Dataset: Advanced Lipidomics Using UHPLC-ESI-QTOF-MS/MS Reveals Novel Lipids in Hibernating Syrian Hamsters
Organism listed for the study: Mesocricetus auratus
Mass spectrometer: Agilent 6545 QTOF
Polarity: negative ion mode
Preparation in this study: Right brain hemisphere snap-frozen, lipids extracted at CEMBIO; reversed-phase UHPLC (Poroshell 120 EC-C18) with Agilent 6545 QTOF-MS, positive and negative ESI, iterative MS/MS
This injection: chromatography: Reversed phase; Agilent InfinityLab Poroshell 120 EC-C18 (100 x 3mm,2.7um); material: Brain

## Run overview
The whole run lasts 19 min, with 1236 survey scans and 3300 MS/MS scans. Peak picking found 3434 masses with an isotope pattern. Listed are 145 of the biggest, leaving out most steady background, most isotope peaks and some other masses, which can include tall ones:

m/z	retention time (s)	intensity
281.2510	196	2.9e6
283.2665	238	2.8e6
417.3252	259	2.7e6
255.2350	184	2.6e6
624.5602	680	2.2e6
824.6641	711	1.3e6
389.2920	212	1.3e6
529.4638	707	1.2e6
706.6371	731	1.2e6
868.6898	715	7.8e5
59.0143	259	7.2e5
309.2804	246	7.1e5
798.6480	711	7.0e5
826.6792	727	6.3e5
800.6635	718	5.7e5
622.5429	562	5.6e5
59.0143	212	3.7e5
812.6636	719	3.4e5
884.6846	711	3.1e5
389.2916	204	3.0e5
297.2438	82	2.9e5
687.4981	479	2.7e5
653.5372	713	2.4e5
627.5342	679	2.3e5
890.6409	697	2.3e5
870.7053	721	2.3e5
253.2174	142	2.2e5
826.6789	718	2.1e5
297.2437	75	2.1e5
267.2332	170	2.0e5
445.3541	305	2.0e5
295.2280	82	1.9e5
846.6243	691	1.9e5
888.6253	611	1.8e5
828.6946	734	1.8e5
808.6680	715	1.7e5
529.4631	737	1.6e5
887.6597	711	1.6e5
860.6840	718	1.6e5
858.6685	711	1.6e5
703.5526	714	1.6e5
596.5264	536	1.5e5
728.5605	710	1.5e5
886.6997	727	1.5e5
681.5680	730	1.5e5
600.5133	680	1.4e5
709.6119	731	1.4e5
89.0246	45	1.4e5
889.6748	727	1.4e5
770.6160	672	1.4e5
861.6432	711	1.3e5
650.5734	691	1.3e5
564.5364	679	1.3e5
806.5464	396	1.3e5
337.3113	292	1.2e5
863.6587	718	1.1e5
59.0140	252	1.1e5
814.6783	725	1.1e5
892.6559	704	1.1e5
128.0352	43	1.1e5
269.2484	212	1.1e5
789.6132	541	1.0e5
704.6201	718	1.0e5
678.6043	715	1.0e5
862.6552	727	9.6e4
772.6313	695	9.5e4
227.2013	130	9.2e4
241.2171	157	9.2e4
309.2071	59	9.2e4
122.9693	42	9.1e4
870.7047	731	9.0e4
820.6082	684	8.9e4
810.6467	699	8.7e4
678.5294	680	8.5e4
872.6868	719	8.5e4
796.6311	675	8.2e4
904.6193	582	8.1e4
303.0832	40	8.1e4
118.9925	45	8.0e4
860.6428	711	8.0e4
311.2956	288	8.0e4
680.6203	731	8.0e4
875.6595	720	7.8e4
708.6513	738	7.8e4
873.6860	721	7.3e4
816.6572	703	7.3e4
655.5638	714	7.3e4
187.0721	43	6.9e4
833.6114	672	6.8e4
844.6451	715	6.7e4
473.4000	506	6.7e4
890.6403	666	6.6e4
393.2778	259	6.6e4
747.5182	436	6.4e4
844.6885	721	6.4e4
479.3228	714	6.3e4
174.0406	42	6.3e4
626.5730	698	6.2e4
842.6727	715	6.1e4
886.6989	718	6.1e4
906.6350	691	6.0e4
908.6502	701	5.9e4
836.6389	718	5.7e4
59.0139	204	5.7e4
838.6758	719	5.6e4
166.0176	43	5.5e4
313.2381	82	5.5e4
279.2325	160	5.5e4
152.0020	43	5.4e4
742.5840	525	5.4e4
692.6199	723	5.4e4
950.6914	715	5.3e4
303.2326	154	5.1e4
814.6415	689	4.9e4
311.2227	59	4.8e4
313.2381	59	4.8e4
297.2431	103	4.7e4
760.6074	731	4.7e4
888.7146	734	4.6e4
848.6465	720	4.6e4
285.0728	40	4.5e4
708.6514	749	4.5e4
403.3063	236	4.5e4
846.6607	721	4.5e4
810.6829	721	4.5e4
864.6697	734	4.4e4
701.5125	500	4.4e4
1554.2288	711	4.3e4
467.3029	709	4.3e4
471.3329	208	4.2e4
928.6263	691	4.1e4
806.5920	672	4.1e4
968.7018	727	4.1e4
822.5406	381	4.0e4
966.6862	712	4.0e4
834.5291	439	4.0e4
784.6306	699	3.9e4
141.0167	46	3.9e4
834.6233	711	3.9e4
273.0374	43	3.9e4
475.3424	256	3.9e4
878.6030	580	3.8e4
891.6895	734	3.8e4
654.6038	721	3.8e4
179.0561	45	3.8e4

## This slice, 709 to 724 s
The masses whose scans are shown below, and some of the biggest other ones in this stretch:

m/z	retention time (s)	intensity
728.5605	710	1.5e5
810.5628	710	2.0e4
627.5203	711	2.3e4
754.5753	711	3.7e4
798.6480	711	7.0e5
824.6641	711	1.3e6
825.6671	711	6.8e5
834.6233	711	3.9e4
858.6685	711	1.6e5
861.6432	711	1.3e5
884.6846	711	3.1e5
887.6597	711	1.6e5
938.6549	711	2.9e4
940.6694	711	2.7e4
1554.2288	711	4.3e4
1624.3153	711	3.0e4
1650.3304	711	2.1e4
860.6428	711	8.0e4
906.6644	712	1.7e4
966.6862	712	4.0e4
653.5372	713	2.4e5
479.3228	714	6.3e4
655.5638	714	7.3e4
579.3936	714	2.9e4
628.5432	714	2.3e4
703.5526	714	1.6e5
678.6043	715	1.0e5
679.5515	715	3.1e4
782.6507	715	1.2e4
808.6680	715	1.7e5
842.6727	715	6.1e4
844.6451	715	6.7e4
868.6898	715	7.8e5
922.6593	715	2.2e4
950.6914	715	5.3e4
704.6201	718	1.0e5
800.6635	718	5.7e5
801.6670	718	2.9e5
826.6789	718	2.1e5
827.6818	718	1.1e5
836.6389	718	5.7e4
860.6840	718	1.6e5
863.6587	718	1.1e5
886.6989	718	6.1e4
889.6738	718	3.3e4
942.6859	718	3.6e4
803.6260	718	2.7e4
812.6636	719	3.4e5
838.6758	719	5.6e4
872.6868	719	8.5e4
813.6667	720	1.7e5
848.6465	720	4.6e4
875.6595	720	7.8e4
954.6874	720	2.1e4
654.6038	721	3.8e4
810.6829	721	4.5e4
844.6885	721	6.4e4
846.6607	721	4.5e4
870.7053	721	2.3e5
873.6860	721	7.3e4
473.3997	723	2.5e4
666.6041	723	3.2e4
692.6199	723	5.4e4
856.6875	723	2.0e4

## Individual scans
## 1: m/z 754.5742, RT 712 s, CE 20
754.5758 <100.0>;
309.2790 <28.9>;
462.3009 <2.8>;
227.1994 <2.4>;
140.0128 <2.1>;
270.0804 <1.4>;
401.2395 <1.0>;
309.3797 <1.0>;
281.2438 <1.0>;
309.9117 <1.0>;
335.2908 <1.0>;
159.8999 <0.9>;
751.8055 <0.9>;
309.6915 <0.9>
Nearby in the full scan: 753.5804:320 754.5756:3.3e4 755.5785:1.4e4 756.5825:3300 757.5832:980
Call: C43H81NO7P-; most likely C43H82NO7P as [M-H]-. No structure assigned.

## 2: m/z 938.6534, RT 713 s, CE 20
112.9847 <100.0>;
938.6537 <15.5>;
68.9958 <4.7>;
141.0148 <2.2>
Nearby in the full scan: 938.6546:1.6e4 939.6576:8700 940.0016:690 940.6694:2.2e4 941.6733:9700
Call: Probably HexCer 42:2;O3, C48H91NO9, as [M+CF3COO]-. Another ion of the same compound would help confirm this.

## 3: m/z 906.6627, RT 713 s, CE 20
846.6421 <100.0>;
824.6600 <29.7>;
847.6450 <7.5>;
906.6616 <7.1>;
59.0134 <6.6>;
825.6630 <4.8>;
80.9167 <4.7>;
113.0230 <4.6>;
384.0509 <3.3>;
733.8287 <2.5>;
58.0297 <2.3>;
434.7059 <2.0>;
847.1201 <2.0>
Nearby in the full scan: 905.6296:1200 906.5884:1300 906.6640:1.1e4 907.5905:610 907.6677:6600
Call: Elutes with scan 2, and together they fit one molecule, C48H91NO9, as [M+CF3COO]- there and [M-H+CH3COONa]- here. The ion is then C50H93NNaO11-.

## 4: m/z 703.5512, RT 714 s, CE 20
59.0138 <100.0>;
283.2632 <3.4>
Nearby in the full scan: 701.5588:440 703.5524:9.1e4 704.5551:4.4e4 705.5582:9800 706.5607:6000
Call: Tentative composition C43H75O7-.

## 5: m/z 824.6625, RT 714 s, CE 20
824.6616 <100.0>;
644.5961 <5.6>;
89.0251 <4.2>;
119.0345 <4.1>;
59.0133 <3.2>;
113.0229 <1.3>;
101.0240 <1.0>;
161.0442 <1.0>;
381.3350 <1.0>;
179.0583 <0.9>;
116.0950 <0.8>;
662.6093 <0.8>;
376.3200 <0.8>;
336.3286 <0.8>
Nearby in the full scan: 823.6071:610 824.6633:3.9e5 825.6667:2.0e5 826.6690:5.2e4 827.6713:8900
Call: Elutes with scan 2, and together they fit one molecule, C48H91NO9, as [M+CF3COO]- there and [M-H]- here. That would make the ion C48H90NO9-.

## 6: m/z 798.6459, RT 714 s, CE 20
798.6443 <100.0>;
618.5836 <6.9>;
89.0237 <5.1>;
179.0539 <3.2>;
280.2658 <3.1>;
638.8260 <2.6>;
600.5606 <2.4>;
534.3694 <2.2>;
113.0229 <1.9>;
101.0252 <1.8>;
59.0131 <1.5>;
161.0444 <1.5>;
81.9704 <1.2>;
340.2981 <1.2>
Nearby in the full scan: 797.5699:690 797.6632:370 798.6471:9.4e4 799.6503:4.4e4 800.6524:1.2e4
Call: C46H88NO9-; most likely C46H89NO9 as [M-H]-. No structure assigned.

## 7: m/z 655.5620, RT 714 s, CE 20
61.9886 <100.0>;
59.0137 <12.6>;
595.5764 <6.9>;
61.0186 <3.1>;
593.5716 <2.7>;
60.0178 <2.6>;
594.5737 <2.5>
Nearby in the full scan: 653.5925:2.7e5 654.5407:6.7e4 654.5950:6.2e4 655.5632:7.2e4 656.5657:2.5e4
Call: Formula candidates: C38H75N2O6-, score 0.75. Small ions: 59.0137 C2H3O2-.

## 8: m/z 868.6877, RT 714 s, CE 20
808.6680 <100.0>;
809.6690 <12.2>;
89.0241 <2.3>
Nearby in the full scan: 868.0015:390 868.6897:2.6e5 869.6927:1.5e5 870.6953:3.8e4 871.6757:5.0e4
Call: C50H94NO10-; most likely C48H91NO8 as [M+CH3COO]-. No structure assigned.

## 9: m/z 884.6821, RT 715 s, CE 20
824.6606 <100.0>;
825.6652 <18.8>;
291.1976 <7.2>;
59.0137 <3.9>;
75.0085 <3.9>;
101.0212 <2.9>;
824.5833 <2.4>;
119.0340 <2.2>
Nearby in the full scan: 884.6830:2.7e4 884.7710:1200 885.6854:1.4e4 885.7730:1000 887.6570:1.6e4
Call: Appears at about the same time as scan 2, and the two masses fit one molecule, C48H91NO9, as [M+CF3COO]- there and [M+CH3COO]- here. Probably HexCer 42:2;O3, C48H91NO9, as [M+CH3COO]-.

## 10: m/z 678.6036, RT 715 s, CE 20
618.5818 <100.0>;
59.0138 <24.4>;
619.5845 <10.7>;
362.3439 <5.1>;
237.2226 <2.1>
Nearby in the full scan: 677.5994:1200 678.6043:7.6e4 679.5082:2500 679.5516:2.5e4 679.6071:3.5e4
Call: Composition C42H80NO5-; not identified further.

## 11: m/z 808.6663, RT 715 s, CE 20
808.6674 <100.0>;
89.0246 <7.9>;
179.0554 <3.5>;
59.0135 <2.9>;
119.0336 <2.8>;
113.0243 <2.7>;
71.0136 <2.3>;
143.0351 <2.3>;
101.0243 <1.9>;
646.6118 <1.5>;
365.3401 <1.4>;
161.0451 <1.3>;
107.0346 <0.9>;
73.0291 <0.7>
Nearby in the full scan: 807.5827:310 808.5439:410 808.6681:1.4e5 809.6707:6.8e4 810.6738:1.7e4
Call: Comes out with scan 8, and together they fit one molecule, C48H91NO8, as [M+CH3COO]- there and [M-H]- here. So this ion is probably C48H90NO8-.

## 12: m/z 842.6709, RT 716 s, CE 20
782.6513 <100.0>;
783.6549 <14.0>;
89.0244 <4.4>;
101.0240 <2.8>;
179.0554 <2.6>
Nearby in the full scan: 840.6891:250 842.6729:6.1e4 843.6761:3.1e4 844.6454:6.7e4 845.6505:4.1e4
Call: Lipid HexCer 40:1;O2 (C46H89NO8, [M+CH3COO]-); chains and positions are not fixed.

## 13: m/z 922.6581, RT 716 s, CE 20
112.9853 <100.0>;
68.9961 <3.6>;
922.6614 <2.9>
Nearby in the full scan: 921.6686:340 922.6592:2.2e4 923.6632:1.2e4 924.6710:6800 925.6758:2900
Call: Appears at about the same time as scan 8, and the two masses fit one molecule, C48H91NO8, as [M+CH3COO]- there and [M+CF3COO]- here. Probably HexCer 42:2;O2, C48H91NO8, as [M+CF3COO]-. Another ion of the same compound would help confirm this.

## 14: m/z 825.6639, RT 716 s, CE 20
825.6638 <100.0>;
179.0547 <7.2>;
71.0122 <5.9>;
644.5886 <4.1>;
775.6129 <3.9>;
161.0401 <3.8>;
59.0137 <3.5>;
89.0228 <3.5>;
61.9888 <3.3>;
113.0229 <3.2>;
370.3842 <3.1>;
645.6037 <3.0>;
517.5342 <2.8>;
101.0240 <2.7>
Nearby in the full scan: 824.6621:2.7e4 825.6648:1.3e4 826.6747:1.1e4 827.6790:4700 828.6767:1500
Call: Small ions: 101.0240 C4H5O3-, 59.0137 C2H3O2-.

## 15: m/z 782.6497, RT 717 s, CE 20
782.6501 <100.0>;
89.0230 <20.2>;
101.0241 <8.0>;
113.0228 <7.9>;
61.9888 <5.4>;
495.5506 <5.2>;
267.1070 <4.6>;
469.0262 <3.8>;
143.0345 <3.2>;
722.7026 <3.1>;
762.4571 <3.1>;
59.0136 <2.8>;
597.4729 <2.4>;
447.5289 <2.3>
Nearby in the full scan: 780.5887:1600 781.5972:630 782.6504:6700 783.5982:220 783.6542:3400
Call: Comes out with scan 12, and together they fit one molecule, C46H89NO8, as [M+CH3COO]- there and [M-H]- here. That would make the ion C46H88NO8-.

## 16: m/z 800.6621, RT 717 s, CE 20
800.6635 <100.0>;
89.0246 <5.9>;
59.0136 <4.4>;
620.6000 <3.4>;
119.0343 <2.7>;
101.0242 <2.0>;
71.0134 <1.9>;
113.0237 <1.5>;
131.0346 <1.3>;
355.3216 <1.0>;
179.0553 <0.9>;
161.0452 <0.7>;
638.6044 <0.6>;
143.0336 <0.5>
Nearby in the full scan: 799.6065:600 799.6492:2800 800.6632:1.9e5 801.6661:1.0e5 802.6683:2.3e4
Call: Tentative composition C46H90NO9-. Another ion of the same compound would help confirm this.

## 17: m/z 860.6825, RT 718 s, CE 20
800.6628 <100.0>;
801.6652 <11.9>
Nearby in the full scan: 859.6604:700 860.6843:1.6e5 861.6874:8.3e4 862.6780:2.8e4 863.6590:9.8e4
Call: Appears at about the same time as scan 16, and the two masses fit one molecule, C46H91NO9, as [M-H]- there and [M+CH3COO]- here. Lipid HexCer 40:0;O3 (C46H91NO9, [M+CH3COO]-); chains and positions are not fixed.

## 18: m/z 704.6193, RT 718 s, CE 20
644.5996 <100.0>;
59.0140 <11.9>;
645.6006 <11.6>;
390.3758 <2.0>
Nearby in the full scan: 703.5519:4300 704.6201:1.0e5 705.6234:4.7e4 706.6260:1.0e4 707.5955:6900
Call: C44H82NO5-; most likely C42H79NO3 as [M+CH3COO]-. No structure assigned.

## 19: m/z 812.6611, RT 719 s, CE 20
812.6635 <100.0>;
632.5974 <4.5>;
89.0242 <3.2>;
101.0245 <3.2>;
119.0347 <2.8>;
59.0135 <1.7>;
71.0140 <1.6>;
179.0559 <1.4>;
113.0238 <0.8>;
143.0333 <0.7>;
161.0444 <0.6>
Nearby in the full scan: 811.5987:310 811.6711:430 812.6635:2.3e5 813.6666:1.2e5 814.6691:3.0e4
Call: Composition C47H90NO9-; not identified further.

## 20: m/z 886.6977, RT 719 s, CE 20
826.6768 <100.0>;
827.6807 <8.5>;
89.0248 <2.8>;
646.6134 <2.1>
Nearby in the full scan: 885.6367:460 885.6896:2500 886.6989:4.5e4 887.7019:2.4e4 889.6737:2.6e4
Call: Lipid HexCer 42:1;O3 (C48H93NO9, [M+CH3COO]-); chains and positions are not fixed.

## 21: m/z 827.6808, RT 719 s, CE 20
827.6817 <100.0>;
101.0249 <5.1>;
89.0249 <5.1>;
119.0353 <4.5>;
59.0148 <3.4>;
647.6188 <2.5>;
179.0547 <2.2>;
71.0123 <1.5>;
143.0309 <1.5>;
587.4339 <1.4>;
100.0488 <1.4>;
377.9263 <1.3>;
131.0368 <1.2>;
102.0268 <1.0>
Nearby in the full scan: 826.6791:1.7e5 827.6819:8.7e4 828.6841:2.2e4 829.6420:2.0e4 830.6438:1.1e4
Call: Composition C48H92NO9-; not identified further. The selected precursor is its M+1 isotope peak.

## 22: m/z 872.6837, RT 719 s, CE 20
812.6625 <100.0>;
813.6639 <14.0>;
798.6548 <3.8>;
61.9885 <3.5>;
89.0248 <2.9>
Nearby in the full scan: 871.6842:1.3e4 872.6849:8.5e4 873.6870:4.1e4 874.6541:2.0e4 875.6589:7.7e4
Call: Comes out with scan 19, and together they fit one molecule, C47H91NO9, as [M-H]- there and [M+CH3COO]- here. So this ion is probably C49H94NO11-.

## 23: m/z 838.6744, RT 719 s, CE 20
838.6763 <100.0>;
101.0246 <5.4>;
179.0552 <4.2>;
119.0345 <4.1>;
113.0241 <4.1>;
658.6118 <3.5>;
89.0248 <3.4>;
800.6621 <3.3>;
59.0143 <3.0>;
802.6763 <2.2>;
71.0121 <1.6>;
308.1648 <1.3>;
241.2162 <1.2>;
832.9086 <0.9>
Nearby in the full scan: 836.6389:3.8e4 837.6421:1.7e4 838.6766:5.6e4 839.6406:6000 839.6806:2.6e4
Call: C49H92NO9-; most likely C49H93NO9 as [M-H]-. No structure assigned.

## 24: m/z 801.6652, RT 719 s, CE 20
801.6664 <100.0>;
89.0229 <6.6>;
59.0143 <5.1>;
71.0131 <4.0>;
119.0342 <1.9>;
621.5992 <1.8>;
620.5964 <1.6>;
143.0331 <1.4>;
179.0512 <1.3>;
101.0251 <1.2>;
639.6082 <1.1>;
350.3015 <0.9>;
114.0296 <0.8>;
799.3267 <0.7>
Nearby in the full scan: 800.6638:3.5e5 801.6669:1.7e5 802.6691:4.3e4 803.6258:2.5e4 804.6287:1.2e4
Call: Small ions: 71.0131 C3H3O2-, 59.0143 C2H3O2-.

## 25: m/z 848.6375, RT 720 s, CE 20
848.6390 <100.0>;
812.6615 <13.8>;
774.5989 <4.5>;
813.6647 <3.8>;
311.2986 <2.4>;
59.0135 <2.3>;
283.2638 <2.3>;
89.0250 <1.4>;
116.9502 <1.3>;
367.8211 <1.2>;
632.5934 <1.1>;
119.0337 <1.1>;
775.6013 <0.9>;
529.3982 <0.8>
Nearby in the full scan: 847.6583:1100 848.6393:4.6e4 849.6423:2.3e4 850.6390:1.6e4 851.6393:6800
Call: Tentative composition C46H91NO10P-.

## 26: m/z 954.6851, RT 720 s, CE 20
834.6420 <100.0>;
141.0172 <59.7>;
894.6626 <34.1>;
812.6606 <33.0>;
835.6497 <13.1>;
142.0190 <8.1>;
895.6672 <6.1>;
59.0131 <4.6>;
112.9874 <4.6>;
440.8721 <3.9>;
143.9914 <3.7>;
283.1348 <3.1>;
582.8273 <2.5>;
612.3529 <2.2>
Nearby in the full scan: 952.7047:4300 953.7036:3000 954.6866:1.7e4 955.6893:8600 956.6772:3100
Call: Composition C51H97NNaO13-; not identified further. Another ion of the same compound would help confirm this.

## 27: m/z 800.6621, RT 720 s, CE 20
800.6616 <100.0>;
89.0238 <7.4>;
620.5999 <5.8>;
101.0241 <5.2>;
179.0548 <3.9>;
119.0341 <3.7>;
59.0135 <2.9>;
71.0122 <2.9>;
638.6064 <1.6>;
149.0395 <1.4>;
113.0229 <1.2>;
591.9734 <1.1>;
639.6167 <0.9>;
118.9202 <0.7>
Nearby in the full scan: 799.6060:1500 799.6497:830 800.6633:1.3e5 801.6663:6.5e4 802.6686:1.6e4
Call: Appears at about the same time as scan 17, and together they fit one molecule, C46H91NO9, as [M+CH3COO]- there and [M-H]- here. So this ion is probably C46H90NO9-.

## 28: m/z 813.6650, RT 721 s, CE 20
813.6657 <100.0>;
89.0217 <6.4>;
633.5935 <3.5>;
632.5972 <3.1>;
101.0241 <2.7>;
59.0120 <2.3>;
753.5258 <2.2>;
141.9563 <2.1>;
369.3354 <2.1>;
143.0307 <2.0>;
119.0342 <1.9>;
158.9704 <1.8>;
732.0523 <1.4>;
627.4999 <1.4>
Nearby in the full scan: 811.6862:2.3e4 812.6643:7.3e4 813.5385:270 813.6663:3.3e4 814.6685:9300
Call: Tentative composition C47H90NO9-. The selected precursor is its M+1 isotope peak.

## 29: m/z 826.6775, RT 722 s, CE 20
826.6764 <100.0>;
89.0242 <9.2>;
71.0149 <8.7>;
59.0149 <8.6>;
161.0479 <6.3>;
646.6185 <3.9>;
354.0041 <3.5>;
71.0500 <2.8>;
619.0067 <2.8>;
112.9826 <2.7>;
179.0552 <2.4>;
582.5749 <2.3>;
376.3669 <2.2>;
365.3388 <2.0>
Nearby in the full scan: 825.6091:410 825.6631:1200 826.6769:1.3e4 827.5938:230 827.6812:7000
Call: Comes out with scan 20, and together they fit one molecule, C48H93NO9, as [M+CH3COO]- there and [M-H]- here. A weak lead: HexCer 42:1;O3, C48H93NO9, [M-H]-.

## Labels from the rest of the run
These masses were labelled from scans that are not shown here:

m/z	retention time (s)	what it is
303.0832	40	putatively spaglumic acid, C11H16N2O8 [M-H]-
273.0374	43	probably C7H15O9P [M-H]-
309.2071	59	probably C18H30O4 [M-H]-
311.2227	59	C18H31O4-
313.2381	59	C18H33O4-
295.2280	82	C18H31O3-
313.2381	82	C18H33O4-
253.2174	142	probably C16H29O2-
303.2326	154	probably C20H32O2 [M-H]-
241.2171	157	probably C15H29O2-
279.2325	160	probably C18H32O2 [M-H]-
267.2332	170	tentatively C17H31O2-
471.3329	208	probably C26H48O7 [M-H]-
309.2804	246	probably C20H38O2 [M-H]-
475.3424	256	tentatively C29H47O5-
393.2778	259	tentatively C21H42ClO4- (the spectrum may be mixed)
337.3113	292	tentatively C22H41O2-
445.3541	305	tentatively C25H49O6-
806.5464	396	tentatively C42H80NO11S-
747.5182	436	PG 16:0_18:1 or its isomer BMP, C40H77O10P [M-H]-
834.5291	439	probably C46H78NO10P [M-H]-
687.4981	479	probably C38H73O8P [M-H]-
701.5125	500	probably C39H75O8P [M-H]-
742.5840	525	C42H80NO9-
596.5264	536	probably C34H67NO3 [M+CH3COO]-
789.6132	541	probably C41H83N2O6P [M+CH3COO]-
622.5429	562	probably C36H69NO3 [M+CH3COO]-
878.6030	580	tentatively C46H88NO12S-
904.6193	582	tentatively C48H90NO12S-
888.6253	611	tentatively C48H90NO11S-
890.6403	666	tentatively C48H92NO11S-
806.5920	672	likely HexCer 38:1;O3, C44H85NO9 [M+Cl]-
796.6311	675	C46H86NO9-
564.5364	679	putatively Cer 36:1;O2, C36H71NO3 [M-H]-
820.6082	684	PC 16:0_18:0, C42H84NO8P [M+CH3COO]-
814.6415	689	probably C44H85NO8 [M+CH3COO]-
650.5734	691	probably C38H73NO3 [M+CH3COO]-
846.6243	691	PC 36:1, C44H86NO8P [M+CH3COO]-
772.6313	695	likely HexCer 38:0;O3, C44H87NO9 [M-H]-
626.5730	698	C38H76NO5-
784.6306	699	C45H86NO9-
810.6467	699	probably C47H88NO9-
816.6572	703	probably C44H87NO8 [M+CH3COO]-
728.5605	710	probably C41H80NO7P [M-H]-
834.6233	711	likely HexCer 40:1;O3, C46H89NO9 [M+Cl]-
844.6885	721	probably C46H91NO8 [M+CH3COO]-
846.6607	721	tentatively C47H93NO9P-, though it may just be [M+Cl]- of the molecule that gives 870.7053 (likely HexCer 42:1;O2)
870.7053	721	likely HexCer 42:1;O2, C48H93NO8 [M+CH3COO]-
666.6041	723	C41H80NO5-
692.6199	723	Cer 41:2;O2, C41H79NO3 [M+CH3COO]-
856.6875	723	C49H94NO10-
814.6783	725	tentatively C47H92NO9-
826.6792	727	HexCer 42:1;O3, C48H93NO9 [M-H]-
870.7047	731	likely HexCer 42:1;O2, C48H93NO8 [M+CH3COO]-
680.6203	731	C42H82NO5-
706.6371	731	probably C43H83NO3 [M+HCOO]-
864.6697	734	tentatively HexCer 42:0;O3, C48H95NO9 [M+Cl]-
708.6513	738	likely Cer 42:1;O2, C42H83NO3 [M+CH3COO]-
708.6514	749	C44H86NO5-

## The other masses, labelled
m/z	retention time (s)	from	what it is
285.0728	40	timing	probably [M-H-H2O]- of the molecule that gives 303.0832 (putatively spaglumic acid)
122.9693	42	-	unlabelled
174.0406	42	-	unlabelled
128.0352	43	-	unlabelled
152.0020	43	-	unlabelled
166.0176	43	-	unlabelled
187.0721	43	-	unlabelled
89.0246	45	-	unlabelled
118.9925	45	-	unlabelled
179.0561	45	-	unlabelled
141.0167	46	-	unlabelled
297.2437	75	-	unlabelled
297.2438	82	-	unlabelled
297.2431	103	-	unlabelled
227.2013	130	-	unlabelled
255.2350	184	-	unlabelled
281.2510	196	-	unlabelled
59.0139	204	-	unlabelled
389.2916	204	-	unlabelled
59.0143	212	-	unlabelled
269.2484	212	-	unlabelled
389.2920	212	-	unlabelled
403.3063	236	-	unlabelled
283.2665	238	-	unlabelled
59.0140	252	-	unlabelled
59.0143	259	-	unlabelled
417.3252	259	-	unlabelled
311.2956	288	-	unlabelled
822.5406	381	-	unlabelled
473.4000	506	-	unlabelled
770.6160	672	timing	probably [M-H]- of the molecule that gives 806.5920 (likely HexCer 38:1;O3)
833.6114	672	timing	probably [M+NO3]- of the molecule that gives 806.5920 (likely HexCer 38:1;O3)
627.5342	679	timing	probably [M+NO3]- of the molecule that gives 564.5364 (putatively Cer 36:1;O2)
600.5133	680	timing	probably [M+Cl]- of the molecule that gives 564.5364 (putatively Cer 36:1;O2)
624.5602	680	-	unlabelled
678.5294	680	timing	probably [M+CF3COO]- of the molecule that gives 564.5364 (putatively Cer 36:1;O2)
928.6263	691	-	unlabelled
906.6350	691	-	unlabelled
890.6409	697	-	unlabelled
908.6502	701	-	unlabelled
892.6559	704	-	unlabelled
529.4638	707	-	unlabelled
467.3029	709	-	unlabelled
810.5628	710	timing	probably [M-H+CH3COONa]- of the molecule that gives 728.5605 (C41H80NO7P)
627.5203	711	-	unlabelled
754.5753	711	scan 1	probably C43H82NO7P [M-H]-
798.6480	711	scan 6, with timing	probably [M-H]- of the molecule that gives 834.6233 (likely HexCer 40:1;O3)
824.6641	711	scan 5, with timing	probably [M-H]- of the molecule that gives 884.6846 (likely HexCer 42:2;O3)
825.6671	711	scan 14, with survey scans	probably an isotope peak of 824.6641
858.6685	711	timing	probably [M+CH3COO]- of the molecule that gives 834.6233 (likely HexCer 40:1;O3)
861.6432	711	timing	probably [M+NO3]- of the molecule that gives 834.6233 (likely HexCer 40:1;O3)
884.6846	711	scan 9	likely HexCer 42:2;O3, C48H91NO9 [M+CH3COO]-
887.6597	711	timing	probably [M+NO3]- of the molecule that gives 884.6846 (likely HexCer 42:2;O3)
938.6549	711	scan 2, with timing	probably [M+CF3COO]- of the molecule that gives 884.6846 (likely HexCer 42:2;O3)
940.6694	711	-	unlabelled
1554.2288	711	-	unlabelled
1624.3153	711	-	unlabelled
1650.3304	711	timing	probably [2M-H]- of the molecule that gives 884.6846 (likely HexCer 42:2;O3)
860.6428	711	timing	probably [M+Cl]- of the molecule that gives 884.6846 (likely HexCer 42:2;O3)
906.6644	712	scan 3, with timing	probably [M-H+CH3COONa]- of the molecule that gives 884.6846 (likely HexCer 42:2;O3)
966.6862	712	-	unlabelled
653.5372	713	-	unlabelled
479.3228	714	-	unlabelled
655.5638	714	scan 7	unlabelled
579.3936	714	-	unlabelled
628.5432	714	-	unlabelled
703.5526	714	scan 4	tentatively C43H75O7-
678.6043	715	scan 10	C42H80NO5-
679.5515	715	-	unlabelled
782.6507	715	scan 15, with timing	probably [M-H]- of the molecule that gives 842.6727 (HexCer 40:1;O2)
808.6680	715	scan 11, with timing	probably [M-H]- of the molecule that gives 922.6593 (likely HexCer 42:2;O2)
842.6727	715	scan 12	HexCer 40:1;O2, C46H89NO8 [M+CH3COO]-
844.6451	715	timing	probably [M+Cl]- of the molecule that gives 922.6593 (likely HexCer 42:2;O2)
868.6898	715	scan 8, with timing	probably [M+CH3COO]- of the molecule that gives 922.6593 (likely HexCer 42:2;O2)
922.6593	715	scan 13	likely HexCer 42:2;O2, C48H91NO8 [M+CF3COO]-
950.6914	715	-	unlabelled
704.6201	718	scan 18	probably C42H79NO3 [M+CH3COO]-
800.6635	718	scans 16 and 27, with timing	probably [M-H]- of the molecule that gives 860.6840 (HexCer 40:0;O3)
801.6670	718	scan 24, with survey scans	probably an isotope peak of 800.6635
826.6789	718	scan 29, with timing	probably [M-H]- of the molecule that gives 886.6989 (HexCer 42:1;O3)
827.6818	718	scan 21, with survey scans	probably an isotope peak of 826.6789
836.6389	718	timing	probably [M+Cl]- of the molecule that gives 860.6840 (HexCer 40:0;O3)
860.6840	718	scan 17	HexCer 40:0;O3, C46H91NO9 [M+CH3COO]-
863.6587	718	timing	probably [M+NO3]- of the molecule that gives 860.6840 (HexCer 40:0;O3)
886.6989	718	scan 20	HexCer 42:1;O3, C48H93NO9 [M+CH3COO]-
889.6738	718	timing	probably [M+NO3]- of the molecule that gives 886.6989 (HexCer 42:1;O3)
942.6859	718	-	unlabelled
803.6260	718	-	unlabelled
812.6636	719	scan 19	C47H90NO9-, which with 872.6868 and 875.6595 fits [M-H]- of C47H91NO9
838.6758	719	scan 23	probably C49H93NO9 [M-H]-
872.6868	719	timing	probably [M+CH3COO]- of the molecule that gives 812.6636 (C47H91NO9)
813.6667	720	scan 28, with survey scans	probably an isotope peak of 812.6636
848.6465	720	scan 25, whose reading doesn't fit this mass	unlabelled
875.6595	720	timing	probably [M+NO3]- of the molecule that gives 812.6636 (C47H91NO9)
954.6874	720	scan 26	probably C51H97NNaO13-
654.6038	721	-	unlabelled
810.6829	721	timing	probably [M-H]- of the molecule that gives 870.7053 (likely HexCer 42:1;O2)
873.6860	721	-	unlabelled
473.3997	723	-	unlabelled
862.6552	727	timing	probably [M+Cl]- of the molecule that gives 826.6792 (HexCer 42:1;O3)
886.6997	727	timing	probably [M+CH3COO]- of the molecule that gives 826.6792 (HexCer 42:1;O3)
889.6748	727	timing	probably [M+NO3]- of the molecule that gives 826.6792 (HexCer 42:1;O3)
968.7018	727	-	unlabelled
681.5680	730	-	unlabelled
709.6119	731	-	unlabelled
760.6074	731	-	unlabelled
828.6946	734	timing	probably [M-H]- of the molecule that gives 864.6697 (tentatively HexCer 42:0;O3)
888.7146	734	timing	probably [M+CH3COO]- of the molecule that gives 864.6697 (tentatively HexCer 42:0;O3)
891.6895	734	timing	probably [M+NO3]- of the molecule that gives 864.6697 (tentatively HexCer 42:0;O3)
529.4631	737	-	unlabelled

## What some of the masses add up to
- At 40 s, 2 masses probably come from one molecule, putatively spaglumic acid (C11H16N2O8): 303.0832 [M-H]- and 285.0728 [M-H-H2O]-.
- At 672 s, 3 masses probably come from one molecule, likely HexCer 38:1;O3 (C44H85NO9): 806.5920 [M+Cl]-, 770.6160 [M-H]- and 833.6114 [M+NO3]-.
- At 679 s, 4 masses probably come from one molecule, putatively Cer 36:1;O2 (C36H71NO3): 564.5364 [M-H]-, 600.5133 [M+Cl]-, 627.5342 [M+NO3]- and 678.5294 [M+CF3COO]-.
- At 710 s, 2 masses probably come from one molecule, C41H80NO7P: 728.5605 [M-H]- and 810.5628 [M-H+CH3COONa]-.
- At 711 s, 7 masses probably come from one molecule, likely HexCer 42:2;O3 (C48H91NO9): 884.6846 [M+CH3COO]-, 824.6641 [M-H]-, 860.6428 [M+Cl]-, 887.6597 [M+NO3]-, 906.6644 [M-H+CH3COONa]-, 938.6549 [M+CF3COO]- and 1650.3304 [2M-H]-.
- At 711 s, 4 masses probably come from one molecule, likely HexCer 40:1;O3 (C46H89NO9): 834.6233 [M+Cl]-, 798.6480 [M-H]-, 858.6685 [M+CH3COO]- and 861.6432 [M+NO3]-.
- At 715 s, 2 masses probably come from one molecule, HexCer 40:1;O2 (C46H89NO8): 842.6727 [M+CH3COO]- and 782.6507 [M-H]-.
- At 715 s, 4 masses probably come from one molecule, likely HexCer 42:2;O2 (C48H91NO8): 922.6593 [M+CF3COO]-, 808.6680 [M-H]-, 868.6898 [M+CH3COO]- and 844.6451 [M+Cl]-.
- At 718 s, 4 masses probably come from one molecule, HexCer 40:0;O3 (C46H91NO9): 860.6840 [M+CH3COO]-, 800.6635 [M-H]-, 836.6389 [M+Cl]- and 863.6587 [M+NO3]-.
- At 718 s, 3 masses probably come from one molecule, HexCer 42:1;O3 (C48H93NO9): 886.6989 [M+CH3COO]-, 826.6789 [M-H]- and 889.6738 [M+NO3]-.
- At 719 s, 3 masses probably come from one molecule, C47H91NO9: 812.6636 [M-H]-, 872.6868 [M+CH3COO]- and 875.6595 [M+NO3]-.
- At 721 s, 2 masses probably come from one molecule, likely HexCer 42:1;O2 (C48H93NO8): 870.7053 [M+CH3COO]- and 810.6829 [M-H]-.
- At 727 s, 4 masses probably come from one molecule, HexCer 42:1;O3 (C48H93NO9): 826.6792 [M-H]-, 886.6997 [M+CH3COO]-, 862.6552 [M+Cl]- and 889.6748 [M+NO3]-.
- At 734 s, 4 masses probably come from one molecule, tentatively HexCer 42:0;O3 (C48H95NO9): 864.6697 [M+Cl]-, 828.6946 [M-H]-, 888.7146 [M+CH3COO]- and 891.6895 [M+NO3]-.